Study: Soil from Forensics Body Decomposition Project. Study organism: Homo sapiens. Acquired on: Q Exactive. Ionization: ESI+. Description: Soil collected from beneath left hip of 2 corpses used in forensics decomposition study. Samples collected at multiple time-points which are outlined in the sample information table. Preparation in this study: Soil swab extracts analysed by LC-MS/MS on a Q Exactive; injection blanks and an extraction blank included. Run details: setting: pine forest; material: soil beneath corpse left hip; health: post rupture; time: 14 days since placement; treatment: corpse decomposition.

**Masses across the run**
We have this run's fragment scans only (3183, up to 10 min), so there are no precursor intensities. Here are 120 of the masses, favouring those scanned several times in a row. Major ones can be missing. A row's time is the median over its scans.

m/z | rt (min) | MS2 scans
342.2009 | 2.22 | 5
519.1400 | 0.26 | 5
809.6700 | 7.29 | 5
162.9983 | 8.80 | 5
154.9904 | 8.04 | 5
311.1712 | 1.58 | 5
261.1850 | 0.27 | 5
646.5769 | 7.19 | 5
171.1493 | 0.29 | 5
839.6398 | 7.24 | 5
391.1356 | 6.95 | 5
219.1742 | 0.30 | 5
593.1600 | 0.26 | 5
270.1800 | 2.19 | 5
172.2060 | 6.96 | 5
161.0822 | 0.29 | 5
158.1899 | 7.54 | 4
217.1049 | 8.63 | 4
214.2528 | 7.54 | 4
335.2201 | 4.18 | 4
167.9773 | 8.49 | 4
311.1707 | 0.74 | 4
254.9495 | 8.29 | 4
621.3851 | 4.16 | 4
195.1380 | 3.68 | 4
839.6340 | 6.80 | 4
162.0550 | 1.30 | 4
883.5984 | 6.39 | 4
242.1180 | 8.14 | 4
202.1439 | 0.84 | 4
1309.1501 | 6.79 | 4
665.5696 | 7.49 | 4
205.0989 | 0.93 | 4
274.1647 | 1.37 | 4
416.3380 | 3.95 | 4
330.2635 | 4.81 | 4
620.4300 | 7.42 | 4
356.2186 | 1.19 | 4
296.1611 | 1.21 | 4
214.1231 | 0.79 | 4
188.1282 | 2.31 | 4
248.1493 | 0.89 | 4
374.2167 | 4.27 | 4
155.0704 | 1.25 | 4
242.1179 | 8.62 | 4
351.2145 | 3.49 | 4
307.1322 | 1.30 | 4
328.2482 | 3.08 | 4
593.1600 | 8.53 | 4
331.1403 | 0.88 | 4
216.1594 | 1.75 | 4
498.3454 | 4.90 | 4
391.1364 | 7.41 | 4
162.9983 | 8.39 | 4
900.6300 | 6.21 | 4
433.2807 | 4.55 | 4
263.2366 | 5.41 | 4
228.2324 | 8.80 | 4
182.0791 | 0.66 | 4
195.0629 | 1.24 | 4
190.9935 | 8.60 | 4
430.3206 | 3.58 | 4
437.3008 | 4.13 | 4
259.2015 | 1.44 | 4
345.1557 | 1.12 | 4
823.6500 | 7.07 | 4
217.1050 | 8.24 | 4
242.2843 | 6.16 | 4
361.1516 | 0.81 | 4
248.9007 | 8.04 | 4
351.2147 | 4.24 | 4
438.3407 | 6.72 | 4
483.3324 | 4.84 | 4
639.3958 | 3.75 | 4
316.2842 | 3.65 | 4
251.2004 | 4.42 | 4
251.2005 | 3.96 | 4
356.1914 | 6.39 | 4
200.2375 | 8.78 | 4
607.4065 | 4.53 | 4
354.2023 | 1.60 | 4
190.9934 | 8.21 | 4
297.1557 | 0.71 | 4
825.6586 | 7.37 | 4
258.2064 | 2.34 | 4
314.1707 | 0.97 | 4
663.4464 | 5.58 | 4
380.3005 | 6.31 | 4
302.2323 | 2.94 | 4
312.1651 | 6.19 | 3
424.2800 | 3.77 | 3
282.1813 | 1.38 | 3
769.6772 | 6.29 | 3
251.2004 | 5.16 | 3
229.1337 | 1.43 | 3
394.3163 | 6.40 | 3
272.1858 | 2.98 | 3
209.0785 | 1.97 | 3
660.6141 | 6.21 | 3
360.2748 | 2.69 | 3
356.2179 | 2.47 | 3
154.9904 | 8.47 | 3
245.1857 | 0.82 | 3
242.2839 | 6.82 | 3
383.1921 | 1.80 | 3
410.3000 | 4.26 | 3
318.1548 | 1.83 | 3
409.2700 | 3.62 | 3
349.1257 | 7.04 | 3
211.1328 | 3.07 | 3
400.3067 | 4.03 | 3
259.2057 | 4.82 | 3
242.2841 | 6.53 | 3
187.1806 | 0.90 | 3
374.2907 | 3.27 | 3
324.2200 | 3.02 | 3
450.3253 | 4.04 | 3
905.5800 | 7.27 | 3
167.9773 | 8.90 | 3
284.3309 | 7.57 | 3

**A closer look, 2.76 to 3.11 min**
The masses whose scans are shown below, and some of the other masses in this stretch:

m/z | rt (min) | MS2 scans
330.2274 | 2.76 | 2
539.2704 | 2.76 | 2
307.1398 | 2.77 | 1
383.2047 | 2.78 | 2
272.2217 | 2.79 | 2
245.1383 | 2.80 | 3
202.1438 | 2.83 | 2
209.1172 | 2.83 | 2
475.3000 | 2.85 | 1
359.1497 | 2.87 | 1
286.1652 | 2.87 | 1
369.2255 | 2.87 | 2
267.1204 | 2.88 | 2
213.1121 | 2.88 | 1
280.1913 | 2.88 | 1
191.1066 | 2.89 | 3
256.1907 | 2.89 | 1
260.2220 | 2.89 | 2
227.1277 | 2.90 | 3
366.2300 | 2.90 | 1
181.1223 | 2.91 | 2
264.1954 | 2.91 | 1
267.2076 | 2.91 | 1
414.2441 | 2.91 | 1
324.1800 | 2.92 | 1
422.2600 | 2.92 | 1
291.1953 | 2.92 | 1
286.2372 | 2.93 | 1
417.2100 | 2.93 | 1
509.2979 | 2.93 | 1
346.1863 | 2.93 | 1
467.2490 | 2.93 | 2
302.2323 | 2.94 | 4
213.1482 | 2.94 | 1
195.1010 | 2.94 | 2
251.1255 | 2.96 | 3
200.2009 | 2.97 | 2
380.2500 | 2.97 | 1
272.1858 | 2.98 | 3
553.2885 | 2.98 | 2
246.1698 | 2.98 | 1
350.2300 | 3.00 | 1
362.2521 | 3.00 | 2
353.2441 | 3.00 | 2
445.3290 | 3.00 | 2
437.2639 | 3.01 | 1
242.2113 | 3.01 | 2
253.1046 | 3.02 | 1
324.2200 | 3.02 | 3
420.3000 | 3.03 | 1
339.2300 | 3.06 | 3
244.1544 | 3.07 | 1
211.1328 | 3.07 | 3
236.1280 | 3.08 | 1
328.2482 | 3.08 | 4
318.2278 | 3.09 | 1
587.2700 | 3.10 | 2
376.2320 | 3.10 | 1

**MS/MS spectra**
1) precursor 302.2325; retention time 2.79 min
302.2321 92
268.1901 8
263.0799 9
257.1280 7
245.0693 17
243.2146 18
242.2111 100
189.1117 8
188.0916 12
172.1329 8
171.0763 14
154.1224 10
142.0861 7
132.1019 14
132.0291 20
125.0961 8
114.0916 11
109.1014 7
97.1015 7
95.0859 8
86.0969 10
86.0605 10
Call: C16H32NO4+; most likely C16H31NO4 as [M+H]+. No structure assigned. (p = 0.84)

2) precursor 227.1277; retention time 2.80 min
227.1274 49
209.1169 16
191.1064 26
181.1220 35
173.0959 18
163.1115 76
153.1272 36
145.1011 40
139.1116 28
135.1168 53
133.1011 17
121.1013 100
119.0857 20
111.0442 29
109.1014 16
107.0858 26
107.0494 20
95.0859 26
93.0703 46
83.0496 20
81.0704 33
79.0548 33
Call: Composition C12H19O4+; not identified further. (p = 1.00)

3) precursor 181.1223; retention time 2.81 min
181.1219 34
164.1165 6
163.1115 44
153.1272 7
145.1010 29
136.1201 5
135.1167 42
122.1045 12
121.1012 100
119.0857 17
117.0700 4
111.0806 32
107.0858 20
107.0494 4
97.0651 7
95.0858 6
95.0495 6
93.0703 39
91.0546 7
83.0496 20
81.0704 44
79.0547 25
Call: Assigned product ions: 163.1115 C11H15O+, 135.1167 C10H15+, 93.0703 C7H9+, 81.0704 C6H9+. Composition C11H17O2+; not identified further. (p = 1.00)

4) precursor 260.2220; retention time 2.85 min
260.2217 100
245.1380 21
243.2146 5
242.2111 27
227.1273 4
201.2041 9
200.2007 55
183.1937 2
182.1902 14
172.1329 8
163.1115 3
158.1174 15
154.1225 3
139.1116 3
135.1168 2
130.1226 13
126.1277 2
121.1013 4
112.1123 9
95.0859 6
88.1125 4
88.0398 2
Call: C14H30NO3+; most likely C14H29NO3 as [M+H]+. No structure assigned. (p = 0.96)

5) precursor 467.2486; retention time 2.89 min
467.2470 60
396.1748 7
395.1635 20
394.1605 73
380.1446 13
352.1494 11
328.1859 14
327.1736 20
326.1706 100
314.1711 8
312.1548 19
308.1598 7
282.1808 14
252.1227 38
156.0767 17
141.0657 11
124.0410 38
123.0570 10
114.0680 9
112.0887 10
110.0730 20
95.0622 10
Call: By mass alone: 156.0767 C6H10N3O2+, 141.0657 C6H9N2O2+. Formula: undetermined. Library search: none.

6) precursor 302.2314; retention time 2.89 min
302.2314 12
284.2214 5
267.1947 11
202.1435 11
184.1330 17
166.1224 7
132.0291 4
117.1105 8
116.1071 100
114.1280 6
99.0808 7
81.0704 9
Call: Composition C16H32NO4+; not identified further. (p = 0.99)

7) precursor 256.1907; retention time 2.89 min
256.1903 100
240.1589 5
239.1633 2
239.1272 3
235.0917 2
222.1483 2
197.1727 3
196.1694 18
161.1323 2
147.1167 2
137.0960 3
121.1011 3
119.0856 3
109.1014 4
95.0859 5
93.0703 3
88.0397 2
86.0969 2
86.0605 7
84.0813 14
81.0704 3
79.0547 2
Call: Peaks explained: 240.1589 C13H22NO3+, 196.1694 C12H22NO+, 86.0605 C4H8NO+, 84.0813 C5H10N+. Composition C14H26NO3+; not identified further. (p = 0.93)

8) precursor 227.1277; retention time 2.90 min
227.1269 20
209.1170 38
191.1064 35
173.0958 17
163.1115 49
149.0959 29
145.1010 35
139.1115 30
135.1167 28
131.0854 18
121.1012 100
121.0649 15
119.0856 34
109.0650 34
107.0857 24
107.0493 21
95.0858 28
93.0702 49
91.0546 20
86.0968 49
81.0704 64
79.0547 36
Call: Neutral losses: H2O to 209.1170, 2 H2O to 191.1064, CH2O2 + H2O to 163.1115, C6H10O4 to 81.0704. By mass alone: 109.0650 C7H9O+, 93.0702 C7H9+, 86.0968 C5H12N+, 81.0704 C6H9+, 79.0547 C6H7+. Formula: undetermined. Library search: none.

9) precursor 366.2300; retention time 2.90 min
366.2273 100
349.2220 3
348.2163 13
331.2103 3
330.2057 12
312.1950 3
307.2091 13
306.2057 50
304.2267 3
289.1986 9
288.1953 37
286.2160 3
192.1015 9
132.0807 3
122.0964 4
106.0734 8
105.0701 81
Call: By mass alone: 122.0964 C8H12N+, 105.0701 C8H9+. Formula: undetermined. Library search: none.

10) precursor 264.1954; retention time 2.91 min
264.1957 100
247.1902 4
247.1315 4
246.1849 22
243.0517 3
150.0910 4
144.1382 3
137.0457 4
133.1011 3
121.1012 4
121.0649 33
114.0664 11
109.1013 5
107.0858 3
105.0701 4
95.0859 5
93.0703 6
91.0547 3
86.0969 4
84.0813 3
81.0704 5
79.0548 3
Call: Composition C16H26NO2+; not identified further. (p = 0.95).
Structure candidates for C16H25NO2 [M+H]+, most likely first: N-[2-(4-hydroxyphenyl)ethyl]octanamide, CCCCCCCC(=O)NCCc1ccc(O)cc1 (0.28); none of these (0.72)

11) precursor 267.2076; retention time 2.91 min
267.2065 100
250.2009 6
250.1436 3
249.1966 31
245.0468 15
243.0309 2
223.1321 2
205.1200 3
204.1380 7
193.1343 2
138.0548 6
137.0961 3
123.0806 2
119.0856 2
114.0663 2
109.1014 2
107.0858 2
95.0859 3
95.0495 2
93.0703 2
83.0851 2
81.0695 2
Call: Neutral losses: H2O to 249.1966. Fragments: 249.1966 C15H25N2O+, 204.1380 C13H18NO+, 138.0548 C7H8NO2+, 95.0859 C7H11+. Tentative composition C15H27N2O2+. (p = 0.74)

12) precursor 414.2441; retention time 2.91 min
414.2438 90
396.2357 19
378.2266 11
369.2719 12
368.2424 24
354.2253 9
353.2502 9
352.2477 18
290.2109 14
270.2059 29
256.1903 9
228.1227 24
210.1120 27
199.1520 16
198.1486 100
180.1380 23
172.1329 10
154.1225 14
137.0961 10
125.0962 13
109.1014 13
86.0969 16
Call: Neutral losses: H2O to 396.2357. By mass alone: 137.0961 C9H13O+, 109.1014 C8H13+, 86.0969 C5H12N+. Formula: undetermined. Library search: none.

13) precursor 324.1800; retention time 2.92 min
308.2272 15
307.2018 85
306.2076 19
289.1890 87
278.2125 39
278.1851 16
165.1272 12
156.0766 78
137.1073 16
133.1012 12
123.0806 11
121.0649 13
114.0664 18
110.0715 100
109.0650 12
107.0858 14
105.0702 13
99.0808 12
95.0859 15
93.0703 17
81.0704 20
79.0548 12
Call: By mass alone: 137.1073 C8H13N2+, 114.0664 C4H8N3O+, 110.0715 C5H8N3+, 93.0703 C7H9+, 81.0704 C6H9+. Formula: undetermined. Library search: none.

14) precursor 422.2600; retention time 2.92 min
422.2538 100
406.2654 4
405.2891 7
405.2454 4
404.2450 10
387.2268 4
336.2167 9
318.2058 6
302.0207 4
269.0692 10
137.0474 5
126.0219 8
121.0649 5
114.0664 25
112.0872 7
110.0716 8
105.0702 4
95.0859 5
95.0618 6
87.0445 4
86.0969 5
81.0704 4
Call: By mass alone: 121.0649 C8H9O+, 114.0664 C4H8N3O+, 112.0872 C5H10N3+, 110.0716 C5H8N3+, 86.0969 C5H12N+. Formula: undetermined. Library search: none.

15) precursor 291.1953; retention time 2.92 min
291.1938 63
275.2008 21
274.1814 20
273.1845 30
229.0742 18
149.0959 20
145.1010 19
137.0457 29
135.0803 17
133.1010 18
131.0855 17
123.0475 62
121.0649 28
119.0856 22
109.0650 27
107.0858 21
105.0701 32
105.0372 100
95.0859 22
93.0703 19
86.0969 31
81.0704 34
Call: Neutral losses: H2O to 273.1845. By mass alone: 121.0649 C8H9O+, 109.0650 C7H9O+, 105.0701 C8H9+, 86.0969 C5H12N+, 81.0704 C6H9+. Formula: undetermined. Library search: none.

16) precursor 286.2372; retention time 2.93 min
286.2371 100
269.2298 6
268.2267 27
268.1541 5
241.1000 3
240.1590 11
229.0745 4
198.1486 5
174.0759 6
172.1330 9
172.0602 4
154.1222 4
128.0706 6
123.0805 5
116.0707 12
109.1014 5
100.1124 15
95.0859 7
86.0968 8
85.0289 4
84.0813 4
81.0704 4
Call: Composition C16H32NO3+; not identified further. (p = 0.95)

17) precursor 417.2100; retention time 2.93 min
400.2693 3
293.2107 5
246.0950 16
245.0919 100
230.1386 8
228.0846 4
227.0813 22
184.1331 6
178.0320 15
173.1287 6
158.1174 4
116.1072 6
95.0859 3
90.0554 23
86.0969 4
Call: By mass alone: 173.1287 C8H17N2O2+, 116.1072 C6H14NO+, 90.0554 C3H8NO2+. Formula: undetermined. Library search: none.

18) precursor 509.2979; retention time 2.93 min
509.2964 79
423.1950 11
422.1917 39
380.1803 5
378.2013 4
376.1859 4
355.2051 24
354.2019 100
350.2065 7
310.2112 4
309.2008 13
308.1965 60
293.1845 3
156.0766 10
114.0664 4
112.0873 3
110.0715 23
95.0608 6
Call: By mass alone: 156.0766 C6H10N3O2+, 110.0715 C5H8N3+, 95.0608 C5H7N2+. Formula: undetermined. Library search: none.

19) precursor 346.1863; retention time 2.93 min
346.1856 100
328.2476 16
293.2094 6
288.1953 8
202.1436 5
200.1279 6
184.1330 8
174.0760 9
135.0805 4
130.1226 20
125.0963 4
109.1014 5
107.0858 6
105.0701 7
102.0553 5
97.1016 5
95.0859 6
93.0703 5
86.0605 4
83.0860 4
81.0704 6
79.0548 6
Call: Neutral losses: C6H10O4 to 200.1279, C6H10O5 to 184.1330. By mass alone: 130.1226 C7H16NO+, 107.0858 C8H11+, 105.0701 C8H9+, 95.0859 C7H11+, 81.0704 C6H9+. Formula: undetermined. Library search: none.

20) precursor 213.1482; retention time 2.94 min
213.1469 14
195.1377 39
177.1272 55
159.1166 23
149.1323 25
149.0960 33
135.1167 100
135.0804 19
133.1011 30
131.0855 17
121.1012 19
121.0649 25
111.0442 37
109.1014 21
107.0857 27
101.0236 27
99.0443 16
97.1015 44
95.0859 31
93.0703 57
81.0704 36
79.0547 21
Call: Composition C12H21O3+; not identified further. (p = 1.00)

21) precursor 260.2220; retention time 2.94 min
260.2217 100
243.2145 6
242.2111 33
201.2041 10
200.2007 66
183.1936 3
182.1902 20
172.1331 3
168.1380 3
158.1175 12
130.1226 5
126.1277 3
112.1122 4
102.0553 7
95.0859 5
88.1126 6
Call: C14H30NO3+; most likely C14H29NO3 as [M+H]+. No structure assigned. (p = 0.99)

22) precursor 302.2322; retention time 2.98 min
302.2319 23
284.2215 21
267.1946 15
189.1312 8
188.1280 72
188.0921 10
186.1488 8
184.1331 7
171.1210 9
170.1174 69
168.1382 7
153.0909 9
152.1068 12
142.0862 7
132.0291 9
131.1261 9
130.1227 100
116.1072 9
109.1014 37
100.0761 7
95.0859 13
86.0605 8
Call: Assigned product ions: 188.1280 C9H18NO3+, 170.1174 C9H16NO2+, 130.1227 C7H16NO+. C16H32NO4+; most likely C16H31NO4 as [M+H]+. No structure assigned. (p = 0.93)

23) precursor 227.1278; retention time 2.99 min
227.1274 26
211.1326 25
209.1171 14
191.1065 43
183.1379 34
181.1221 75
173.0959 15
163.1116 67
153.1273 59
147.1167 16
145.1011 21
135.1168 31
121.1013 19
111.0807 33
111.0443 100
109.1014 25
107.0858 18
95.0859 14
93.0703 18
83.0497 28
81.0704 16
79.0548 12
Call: Peaks explained: 191.1065 C12H15O2+, 183.1379 C11H19O2+, 181.1221 C11H17O2+, 163.1116 C11H15O+, 153.1273 C10H17O+, 111.0443 C6H7O2+. C12H19O4+; most likely C12H18O4 as [M+H]+. No structure assigned. (p = 0.83)

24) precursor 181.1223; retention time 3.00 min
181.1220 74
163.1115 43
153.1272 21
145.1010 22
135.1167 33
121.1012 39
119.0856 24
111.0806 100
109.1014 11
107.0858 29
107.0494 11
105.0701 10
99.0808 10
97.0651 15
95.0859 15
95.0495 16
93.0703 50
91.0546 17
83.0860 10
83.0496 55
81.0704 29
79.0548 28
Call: Fragments: 111.0806 C7H11O+, 93.0703 C7H9+, 83.0496 C5H7O+. Composition C11H17O2+; not identified further. (p = 1.00)

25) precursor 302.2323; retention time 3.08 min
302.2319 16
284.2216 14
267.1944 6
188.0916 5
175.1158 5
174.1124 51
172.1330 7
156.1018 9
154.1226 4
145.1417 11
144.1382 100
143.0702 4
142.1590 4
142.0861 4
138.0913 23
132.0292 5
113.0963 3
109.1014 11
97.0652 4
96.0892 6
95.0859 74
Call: C16H32NO4+; most likely C16H31NO4 as [M+H]+. No structure assigned. (p = 0.84)

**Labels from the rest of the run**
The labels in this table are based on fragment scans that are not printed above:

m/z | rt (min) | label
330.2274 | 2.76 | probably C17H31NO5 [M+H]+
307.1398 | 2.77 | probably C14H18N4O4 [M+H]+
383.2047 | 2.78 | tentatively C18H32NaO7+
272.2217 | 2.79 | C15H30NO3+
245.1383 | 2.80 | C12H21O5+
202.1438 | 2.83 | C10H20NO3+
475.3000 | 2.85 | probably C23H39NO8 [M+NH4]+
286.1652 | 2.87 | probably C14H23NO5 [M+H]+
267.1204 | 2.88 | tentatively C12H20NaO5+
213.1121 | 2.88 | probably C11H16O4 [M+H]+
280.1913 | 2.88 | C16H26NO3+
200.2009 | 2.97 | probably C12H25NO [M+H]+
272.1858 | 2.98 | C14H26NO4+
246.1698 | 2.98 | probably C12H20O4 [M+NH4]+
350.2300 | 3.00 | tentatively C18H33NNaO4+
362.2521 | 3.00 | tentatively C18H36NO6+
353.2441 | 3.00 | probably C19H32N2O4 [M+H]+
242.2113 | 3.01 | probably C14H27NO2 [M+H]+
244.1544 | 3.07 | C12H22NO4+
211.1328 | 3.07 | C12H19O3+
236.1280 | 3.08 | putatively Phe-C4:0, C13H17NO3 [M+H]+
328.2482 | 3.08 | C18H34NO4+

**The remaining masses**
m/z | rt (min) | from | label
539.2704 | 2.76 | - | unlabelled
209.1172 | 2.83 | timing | probably [M+H-H2O]+ of the molecule that gives 227.1277 (C12H18O4)
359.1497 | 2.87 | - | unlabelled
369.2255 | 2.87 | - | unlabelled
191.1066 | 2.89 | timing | probably [M+H-2H2O]+ of the molecule that gives 227.1277 (C12H18O4)
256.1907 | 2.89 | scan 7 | C14H26NO3+
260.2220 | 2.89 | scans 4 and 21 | probably C14H29NO3 [M+H]+
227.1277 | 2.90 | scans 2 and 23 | probably C12H18O4 [M+H]+
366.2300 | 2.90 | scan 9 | unlabelled
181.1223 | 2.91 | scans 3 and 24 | C11H17O2+
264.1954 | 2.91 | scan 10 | C16H26NO2+
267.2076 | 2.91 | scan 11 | tentatively C15H27N2O2+
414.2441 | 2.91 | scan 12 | unlabelled
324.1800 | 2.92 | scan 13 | unlabelled
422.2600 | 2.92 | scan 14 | unlabelled
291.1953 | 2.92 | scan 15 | unlabelled
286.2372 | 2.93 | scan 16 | C16H32NO3+
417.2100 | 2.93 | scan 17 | unlabelled
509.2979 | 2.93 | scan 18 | unlabelled
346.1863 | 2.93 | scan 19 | unlabelled
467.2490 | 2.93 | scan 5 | unlabelled
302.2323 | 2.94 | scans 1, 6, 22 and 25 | probably C16H31NO4 [M+H]+
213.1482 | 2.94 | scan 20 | C12H21O3+
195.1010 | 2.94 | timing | probably [M+H-H2O]+ of the molecule that gives 213.1121 (C11H16O4)
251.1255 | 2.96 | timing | probably [M+Na]+ of the molecule that gives 246.1698 (C12H20O4)
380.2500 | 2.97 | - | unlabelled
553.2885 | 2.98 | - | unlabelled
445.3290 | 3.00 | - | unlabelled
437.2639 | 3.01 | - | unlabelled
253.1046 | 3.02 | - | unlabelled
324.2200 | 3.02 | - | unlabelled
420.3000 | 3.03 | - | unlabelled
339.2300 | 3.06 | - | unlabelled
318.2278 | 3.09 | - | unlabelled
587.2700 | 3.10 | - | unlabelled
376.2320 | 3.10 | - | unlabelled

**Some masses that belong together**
- At 2.88 min, 2 masses probably come from one molecule, C11H16O4: 213.1121 [M+H]+ and 195.1010 [M+H-H2O]+.
- At 2.90 min, 3 masses probably come from one molecule, C12H18O4: 227.1277 [M+H]+, 209.1172 [M+H-H2O]+ and 191.1066 [M+H-2H2O]+.
- At 2.98 min, 2 masses probably come from one molecule, C12H20O4: 246.1698 [M+NH4]+ and 251.1255 [M+Na]+.